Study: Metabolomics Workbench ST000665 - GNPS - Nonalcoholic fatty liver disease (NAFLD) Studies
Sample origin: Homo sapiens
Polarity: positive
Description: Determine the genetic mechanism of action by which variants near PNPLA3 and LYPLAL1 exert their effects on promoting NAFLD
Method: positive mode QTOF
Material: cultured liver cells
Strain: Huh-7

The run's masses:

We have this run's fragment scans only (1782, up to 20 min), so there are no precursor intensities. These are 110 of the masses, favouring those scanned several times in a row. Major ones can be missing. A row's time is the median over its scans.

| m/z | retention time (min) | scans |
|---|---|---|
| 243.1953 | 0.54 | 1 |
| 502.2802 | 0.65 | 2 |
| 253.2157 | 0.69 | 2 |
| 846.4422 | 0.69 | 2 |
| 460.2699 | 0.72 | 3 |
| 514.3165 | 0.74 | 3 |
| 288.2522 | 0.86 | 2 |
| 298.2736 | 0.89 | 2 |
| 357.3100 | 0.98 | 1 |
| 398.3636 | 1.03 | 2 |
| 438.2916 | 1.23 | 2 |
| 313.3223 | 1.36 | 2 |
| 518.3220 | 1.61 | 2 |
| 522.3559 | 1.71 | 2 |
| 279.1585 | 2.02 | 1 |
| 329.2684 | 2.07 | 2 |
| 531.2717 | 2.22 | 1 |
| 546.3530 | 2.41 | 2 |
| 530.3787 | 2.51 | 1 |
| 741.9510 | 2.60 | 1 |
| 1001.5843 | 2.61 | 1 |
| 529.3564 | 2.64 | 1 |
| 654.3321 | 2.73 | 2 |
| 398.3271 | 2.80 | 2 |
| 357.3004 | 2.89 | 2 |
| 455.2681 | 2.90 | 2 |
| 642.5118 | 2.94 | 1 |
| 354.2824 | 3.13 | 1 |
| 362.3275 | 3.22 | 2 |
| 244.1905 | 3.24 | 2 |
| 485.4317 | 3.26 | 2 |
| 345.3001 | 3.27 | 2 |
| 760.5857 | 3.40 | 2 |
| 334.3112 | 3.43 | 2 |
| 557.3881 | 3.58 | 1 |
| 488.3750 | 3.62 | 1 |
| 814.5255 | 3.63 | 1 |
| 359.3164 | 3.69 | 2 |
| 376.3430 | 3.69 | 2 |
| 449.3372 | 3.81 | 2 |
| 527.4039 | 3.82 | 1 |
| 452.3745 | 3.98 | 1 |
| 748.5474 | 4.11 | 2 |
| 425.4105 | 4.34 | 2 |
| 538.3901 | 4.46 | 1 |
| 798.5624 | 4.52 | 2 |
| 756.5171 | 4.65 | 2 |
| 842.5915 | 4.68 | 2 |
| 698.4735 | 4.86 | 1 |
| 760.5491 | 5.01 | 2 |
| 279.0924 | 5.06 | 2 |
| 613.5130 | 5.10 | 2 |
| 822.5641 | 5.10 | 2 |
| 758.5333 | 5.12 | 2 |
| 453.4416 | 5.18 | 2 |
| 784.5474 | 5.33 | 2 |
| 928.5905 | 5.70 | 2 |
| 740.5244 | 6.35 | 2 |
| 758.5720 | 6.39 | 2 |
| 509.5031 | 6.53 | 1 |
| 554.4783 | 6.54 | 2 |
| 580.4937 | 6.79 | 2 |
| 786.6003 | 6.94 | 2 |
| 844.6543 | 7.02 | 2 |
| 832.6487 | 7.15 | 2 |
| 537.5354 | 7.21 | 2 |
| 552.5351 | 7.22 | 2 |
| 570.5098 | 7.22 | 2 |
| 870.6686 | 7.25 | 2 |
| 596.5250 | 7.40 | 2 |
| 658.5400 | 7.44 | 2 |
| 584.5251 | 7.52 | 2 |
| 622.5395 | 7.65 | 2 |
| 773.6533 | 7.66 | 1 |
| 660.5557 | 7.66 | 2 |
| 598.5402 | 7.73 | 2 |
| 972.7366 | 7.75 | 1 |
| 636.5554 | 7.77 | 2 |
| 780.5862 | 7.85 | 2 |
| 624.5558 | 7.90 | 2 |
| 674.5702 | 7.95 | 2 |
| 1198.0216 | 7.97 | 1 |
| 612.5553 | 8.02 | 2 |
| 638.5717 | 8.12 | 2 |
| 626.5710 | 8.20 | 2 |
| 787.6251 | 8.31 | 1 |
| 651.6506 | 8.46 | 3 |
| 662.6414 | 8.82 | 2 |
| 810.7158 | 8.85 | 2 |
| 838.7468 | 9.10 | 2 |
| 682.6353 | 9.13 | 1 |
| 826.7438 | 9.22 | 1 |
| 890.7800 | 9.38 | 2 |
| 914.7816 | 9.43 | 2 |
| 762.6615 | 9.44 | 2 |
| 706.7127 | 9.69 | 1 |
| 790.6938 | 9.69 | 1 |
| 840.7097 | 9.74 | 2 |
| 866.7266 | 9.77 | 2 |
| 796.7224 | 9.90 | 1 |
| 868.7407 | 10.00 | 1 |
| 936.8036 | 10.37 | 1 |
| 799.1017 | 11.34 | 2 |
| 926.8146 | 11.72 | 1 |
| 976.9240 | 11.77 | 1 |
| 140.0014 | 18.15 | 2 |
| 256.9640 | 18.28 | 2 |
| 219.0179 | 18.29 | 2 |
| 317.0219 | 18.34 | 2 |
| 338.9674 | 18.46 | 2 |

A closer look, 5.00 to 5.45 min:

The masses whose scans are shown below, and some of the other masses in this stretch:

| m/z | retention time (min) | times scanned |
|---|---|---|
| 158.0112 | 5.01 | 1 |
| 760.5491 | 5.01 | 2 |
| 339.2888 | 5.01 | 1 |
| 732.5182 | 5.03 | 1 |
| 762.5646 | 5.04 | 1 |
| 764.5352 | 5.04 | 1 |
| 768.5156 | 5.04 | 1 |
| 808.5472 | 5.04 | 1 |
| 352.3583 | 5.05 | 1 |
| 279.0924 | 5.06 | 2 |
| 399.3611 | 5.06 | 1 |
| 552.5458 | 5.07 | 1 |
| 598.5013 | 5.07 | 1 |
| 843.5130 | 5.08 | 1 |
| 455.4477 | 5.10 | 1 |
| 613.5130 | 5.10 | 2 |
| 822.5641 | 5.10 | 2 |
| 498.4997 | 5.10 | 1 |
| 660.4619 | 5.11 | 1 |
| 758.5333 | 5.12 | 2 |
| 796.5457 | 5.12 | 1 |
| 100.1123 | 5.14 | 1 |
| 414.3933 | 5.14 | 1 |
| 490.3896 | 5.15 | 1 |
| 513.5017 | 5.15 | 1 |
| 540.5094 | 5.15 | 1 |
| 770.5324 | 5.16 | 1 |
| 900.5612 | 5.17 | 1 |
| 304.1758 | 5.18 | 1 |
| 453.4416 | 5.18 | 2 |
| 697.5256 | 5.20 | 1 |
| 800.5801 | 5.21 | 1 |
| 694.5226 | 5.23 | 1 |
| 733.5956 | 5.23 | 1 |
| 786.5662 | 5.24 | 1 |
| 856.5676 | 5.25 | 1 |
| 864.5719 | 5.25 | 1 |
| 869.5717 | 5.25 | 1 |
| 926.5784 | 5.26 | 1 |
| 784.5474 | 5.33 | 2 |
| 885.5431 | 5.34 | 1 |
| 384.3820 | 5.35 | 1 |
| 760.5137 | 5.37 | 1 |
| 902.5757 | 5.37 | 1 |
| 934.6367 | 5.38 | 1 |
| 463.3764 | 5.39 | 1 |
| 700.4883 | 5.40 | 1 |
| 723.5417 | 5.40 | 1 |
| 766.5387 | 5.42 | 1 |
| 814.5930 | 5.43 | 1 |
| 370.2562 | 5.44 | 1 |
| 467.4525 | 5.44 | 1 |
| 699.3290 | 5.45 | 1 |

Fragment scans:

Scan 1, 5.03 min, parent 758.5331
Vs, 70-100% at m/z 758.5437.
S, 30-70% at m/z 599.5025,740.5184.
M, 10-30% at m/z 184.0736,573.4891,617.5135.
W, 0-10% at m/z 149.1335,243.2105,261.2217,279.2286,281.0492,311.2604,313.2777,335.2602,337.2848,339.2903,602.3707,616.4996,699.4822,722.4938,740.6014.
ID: Best ion formula, uncertain: C41H77NO9P+. Confidence 0.65.
Peak formulas, by exact mass: 184.0736 C5H15NO4P+ | 339.2903 C21H39O3+ | 573.4891 C37H65O4+ | 599.5025 C39H67O4+ | 617.5135 C39H69O5+ | 758.5437 precursor

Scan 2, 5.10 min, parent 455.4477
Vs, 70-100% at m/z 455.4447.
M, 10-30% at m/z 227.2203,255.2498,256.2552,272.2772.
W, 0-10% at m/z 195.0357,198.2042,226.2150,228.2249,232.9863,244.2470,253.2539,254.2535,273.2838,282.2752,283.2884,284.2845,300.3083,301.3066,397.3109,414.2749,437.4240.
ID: Best ion formula, uncertain: C28H57N2O2+. What was isolated is the M+2 isotope of that ion.

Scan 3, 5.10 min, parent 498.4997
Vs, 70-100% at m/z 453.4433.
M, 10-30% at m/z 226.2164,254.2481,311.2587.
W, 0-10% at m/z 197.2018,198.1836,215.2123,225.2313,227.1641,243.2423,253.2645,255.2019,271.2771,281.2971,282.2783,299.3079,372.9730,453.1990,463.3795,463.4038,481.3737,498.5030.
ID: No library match. Formula candidates: C30H64N3O2+ 0.12. Losses from the precursor: C2H7N to 453.4433.

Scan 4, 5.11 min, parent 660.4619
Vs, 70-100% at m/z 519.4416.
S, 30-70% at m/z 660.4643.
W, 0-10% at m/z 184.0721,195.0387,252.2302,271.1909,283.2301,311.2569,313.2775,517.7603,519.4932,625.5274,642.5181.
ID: Best ion formula, uncertain: C35H67NO8P+. Confidence 0.76. Class: Glycerophospholipids.
Peak formulas, by exact mass: 519.4416 C33H59O4+ | 660.4643 precursor

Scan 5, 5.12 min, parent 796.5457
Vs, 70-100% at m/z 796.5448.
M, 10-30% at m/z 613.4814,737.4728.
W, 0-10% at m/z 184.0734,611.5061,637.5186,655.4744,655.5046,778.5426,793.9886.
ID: Best ion formula, uncertain: C44H79NO9P+. Confidence 0.58.
Peak formulas, by exact mass: 184.0734 C5H15NO4P+ | 655.4744 C37H68O7P+ | 737.4728 C41H70O9P+ loss of C3H9N | 778.5426 C44H77NO8P+ loss of H2O | 796.5448 precursor

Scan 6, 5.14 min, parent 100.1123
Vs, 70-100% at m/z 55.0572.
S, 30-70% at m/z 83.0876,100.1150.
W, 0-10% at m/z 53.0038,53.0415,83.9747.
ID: Ion formula C6H14N+; adduct and structure open.

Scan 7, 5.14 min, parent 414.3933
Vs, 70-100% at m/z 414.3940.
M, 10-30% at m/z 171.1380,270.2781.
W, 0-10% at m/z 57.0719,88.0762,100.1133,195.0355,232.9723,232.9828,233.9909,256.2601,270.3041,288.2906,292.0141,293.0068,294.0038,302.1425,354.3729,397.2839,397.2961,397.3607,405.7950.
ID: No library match. Formula candidates: C25H52NO3+ 0.61. The first would be C25H51NO3 as [M+H]+. Assuming C25H52NO3+: assigned ions: 354.3729 C23H48NO+, 288.2906 C17H38NO2+, 270.2781 C17H36NO+, 171.1380 C10H19O2+, 100.1133 C6H14N+, 88.0762 C4H10NO+.

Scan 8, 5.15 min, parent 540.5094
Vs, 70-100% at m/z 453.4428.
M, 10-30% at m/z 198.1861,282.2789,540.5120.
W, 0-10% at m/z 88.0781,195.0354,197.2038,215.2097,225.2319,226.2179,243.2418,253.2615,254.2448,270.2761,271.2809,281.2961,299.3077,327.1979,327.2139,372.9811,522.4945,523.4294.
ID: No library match. Formula candidates: C32H66N3O3+ 0.11.

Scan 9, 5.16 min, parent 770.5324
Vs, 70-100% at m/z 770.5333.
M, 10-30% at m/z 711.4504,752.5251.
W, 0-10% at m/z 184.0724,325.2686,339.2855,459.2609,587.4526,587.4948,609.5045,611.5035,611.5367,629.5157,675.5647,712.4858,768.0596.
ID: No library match. No confident formula. Losses from the precursor: H2O to 752.5251, C2H8NO4P to 629.5157.

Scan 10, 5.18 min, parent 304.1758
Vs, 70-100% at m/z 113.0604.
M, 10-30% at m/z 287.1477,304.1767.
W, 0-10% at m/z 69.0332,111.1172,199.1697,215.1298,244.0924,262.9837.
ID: [M+NH4]+ of C14H22O6; a weak lead is C=C(C)C(=O)OCCOCCOCCOC(=O)C(=C)C or something close to it. Confidence 0.52. Class: Carboxylic acids and derivatives.
Candidates for C14H22O6 [M+NH4]+, with the chance of each: C=C(C)C(=O)OCCOCCOCCOC(=O)C(=C)C: 0.47 | something else: 0.53
Peak formulas, by exact mass: 69.0332 C4H5O+ | 113.0604 C6H9O2+ | 304.1767 precursor

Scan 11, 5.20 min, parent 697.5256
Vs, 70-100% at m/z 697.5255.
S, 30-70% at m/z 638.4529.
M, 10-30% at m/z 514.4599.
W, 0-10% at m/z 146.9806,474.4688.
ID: Lipid SM 32:1;O2 (C37H75N2O6P, [M+Na]+); chains and positions are not fixed. Confidence 0.96.
Peak formulas, by exact mass: 638.4529 C34H66NNaO6P+ loss of C3H9N | 697.5255 precursor

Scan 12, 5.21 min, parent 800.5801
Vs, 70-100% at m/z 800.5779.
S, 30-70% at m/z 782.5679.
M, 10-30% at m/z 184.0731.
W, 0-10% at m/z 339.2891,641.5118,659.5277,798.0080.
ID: Tentatively the lipid PC 36:3;O (C44H82NO9P, [M+H]+). Confidence 0.59.
Peak formulas, by exact mass: 184.0731 C5H15NO4P+ | 782.5679 C44H81NO8P+ loss of H2O | 800.5779 precursor

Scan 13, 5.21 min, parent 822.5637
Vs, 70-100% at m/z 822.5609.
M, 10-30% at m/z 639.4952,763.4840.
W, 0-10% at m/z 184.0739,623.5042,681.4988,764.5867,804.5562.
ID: Best ion formula, uncertain: C44H82NNaO9P+. Confidence 0.89. Class: Glycerophospholipids.
Peak formulas, by exact mass: 804.5562 C44H80NNaO8P+ loss of H2O | 822.5609 precursor

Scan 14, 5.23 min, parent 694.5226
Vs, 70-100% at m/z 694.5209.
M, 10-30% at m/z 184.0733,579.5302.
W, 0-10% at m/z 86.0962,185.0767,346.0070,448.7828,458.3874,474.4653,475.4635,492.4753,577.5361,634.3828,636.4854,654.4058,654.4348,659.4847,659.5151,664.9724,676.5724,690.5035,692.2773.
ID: Reads as inorganic or metal-containing ion. A better scan would help confirm this. Confidence 0.55.

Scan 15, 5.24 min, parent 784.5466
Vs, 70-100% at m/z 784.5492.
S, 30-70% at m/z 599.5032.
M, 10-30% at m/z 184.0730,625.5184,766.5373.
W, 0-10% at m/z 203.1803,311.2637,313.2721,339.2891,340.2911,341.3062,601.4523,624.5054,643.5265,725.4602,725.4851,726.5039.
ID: Best ion formula, uncertain: C43H79NO9P+. Confidence 0.61.
Peak formulas, by exact mass: 184.0730 C5H15NO4P+ | 339.2891 C21H39O3+ | 599.5032 C39H67O4+ | 643.5265 C41H72O3P+ | 726.5039 C40H73NO8P+ loss of C3H6O | 766.5373 C43H77NO8P+ loss of H2O | 784.5492 precursor

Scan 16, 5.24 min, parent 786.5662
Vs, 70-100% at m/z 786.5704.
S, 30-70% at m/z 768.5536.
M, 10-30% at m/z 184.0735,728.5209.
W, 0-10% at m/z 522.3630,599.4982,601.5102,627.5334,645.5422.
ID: Best ion formula, uncertain: C43H81NO9P+.
Peak formulas, by exact mass: 184.0735 C5H15NO4P+ | 627.5334 C41H71O4+ | 728.5209 C40H75NO8P+ loss of C3H6O | 768.5536 C43H79NO8P+ loss of H2O | 786.5704 precursor

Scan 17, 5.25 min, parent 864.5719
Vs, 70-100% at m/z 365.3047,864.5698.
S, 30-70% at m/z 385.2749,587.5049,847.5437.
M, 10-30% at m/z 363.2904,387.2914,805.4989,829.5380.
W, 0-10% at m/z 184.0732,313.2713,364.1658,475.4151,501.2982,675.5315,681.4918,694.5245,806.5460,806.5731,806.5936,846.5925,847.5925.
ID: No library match. No confident formula. Losses from the precursor: NH3 to 847.5437, H2O + NH3 to 829.5380, C3H9N to 805.4989.

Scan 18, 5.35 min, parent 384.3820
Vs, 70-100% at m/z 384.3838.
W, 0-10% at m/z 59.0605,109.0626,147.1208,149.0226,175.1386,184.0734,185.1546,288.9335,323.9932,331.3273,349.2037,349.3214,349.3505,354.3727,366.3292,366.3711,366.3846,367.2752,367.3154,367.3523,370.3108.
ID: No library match. No confident formula. Losses from the precursor: H2O to 366.3711, CH2O to 354.3727. Small ions: 59.0605 C2H7N2+.

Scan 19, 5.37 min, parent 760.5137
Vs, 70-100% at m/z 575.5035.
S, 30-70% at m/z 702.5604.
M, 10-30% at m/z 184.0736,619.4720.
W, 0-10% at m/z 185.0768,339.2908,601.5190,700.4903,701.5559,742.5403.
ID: Lipid: PS 34:2 (C40H74NO10P, [M+H]+).
Peak formulas, by exact mass: 575.5035 C37H67O4+ | 601.5190 C39H69O4+ | 619.4720 C34H68O7P+

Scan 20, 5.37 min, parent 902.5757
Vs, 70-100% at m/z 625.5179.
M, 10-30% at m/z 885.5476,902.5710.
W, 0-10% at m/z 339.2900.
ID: Ion C47H85NO13P+, likely [M+NH4]+ of C47H81O13P; structure open. Confidence 1.00. Class: Glycerophospholipids.
Peak formulas, by exact mass: 339.2900 C21H39O3+ | 885.5476 C47H82O13P+ loss of NH3 | 902.5710 precursor

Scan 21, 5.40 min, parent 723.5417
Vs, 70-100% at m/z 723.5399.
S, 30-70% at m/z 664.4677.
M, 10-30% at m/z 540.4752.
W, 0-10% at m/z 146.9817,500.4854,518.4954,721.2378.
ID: Tentatively the lipid SM 34:2;O2 (C39H77N2O6P, [M+Na]+). Confidence 0.55.
Peak formulas, by exact mass: 540.4752 C34H63NNaO2+ | 664.4677 C36H68NNaO6P+ loss of C3H9N | 723.5399 precursor

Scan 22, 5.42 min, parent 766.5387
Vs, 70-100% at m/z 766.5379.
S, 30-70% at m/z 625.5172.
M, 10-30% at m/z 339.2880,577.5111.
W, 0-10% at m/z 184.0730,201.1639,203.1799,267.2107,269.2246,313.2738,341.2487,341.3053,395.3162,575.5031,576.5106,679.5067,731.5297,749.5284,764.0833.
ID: Ion formula C43H77NO8P+; adduct and structure open.

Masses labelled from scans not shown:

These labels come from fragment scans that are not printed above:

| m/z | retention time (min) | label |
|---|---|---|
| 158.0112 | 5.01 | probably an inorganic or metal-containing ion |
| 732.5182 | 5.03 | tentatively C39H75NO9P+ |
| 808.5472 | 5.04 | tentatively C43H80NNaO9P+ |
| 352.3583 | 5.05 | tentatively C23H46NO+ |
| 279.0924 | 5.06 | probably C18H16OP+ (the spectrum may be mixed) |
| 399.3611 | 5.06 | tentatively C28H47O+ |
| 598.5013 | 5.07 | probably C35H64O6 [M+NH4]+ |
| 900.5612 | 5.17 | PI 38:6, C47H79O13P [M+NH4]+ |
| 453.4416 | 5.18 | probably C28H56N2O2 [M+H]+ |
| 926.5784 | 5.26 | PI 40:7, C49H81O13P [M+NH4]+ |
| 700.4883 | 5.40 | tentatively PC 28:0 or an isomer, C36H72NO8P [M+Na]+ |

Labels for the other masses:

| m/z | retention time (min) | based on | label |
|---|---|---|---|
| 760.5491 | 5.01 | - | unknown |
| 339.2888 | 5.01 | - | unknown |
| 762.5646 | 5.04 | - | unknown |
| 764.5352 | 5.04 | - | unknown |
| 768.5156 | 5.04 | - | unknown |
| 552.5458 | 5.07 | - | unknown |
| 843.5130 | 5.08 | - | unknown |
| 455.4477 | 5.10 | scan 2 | perhaps an isotope peak of C28H57N2O2+ |
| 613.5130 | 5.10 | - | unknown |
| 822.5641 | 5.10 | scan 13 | tentatively C44H82NNaO9P+ |
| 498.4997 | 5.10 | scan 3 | unknown |
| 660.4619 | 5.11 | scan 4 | tentatively C35H67NO8P+ |
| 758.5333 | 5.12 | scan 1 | tentatively C41H77NO9P+ |
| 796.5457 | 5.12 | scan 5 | tentatively C44H79NO9P+ |
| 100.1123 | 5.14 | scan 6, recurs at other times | probably C6H14N+ (perhaps background, or a peak's tail) |
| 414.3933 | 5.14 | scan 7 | unknown |
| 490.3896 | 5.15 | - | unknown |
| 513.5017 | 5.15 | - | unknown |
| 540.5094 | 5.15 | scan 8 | unknown |
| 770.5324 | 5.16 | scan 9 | unknown |
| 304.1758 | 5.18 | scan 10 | tentatively C=C(C)C(=O)OCCOCCOCCOC(=O)C(=C)C or an isomer, C14H22O6 [M+NH4]+, usually a lab contaminant |
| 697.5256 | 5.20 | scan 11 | SM 32:1;O2, C37H75N2O6P [M+Na]+ |
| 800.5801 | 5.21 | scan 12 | tentatively PC 36:3;O, C44H82NO9P [M+H]+ |
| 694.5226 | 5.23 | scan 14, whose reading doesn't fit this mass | unknown |
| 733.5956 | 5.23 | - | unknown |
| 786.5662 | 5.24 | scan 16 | tentatively C43H81NO9P+ |
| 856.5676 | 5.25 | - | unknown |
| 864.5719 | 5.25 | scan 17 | unknown |
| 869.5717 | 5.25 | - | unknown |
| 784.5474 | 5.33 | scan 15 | tentatively C43H79NO9P+ |
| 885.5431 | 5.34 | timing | probably [M+H]+ of the molecule that gives 902.5757 (C47H81O13P) |
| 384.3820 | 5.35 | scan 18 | unknown |
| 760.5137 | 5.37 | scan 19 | PS 34:2, C40H74NO10P [M+H]+ |
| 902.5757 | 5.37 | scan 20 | probably C47H81O13P [M+NH4]+ |
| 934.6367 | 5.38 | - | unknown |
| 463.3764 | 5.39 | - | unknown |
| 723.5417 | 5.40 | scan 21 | tentatively SM 34:2;O2, C39H77N2O6P [M+Na]+ |
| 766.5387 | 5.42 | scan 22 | probably C43H77NO8P+ |
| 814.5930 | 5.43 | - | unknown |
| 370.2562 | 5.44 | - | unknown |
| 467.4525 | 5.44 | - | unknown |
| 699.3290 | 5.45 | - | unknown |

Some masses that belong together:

- At 5.37 min, 2 masses probably come from one molecule, C47H81O13P: 902.5757 [M+NH4]+ and 885.5431 [M+H]+.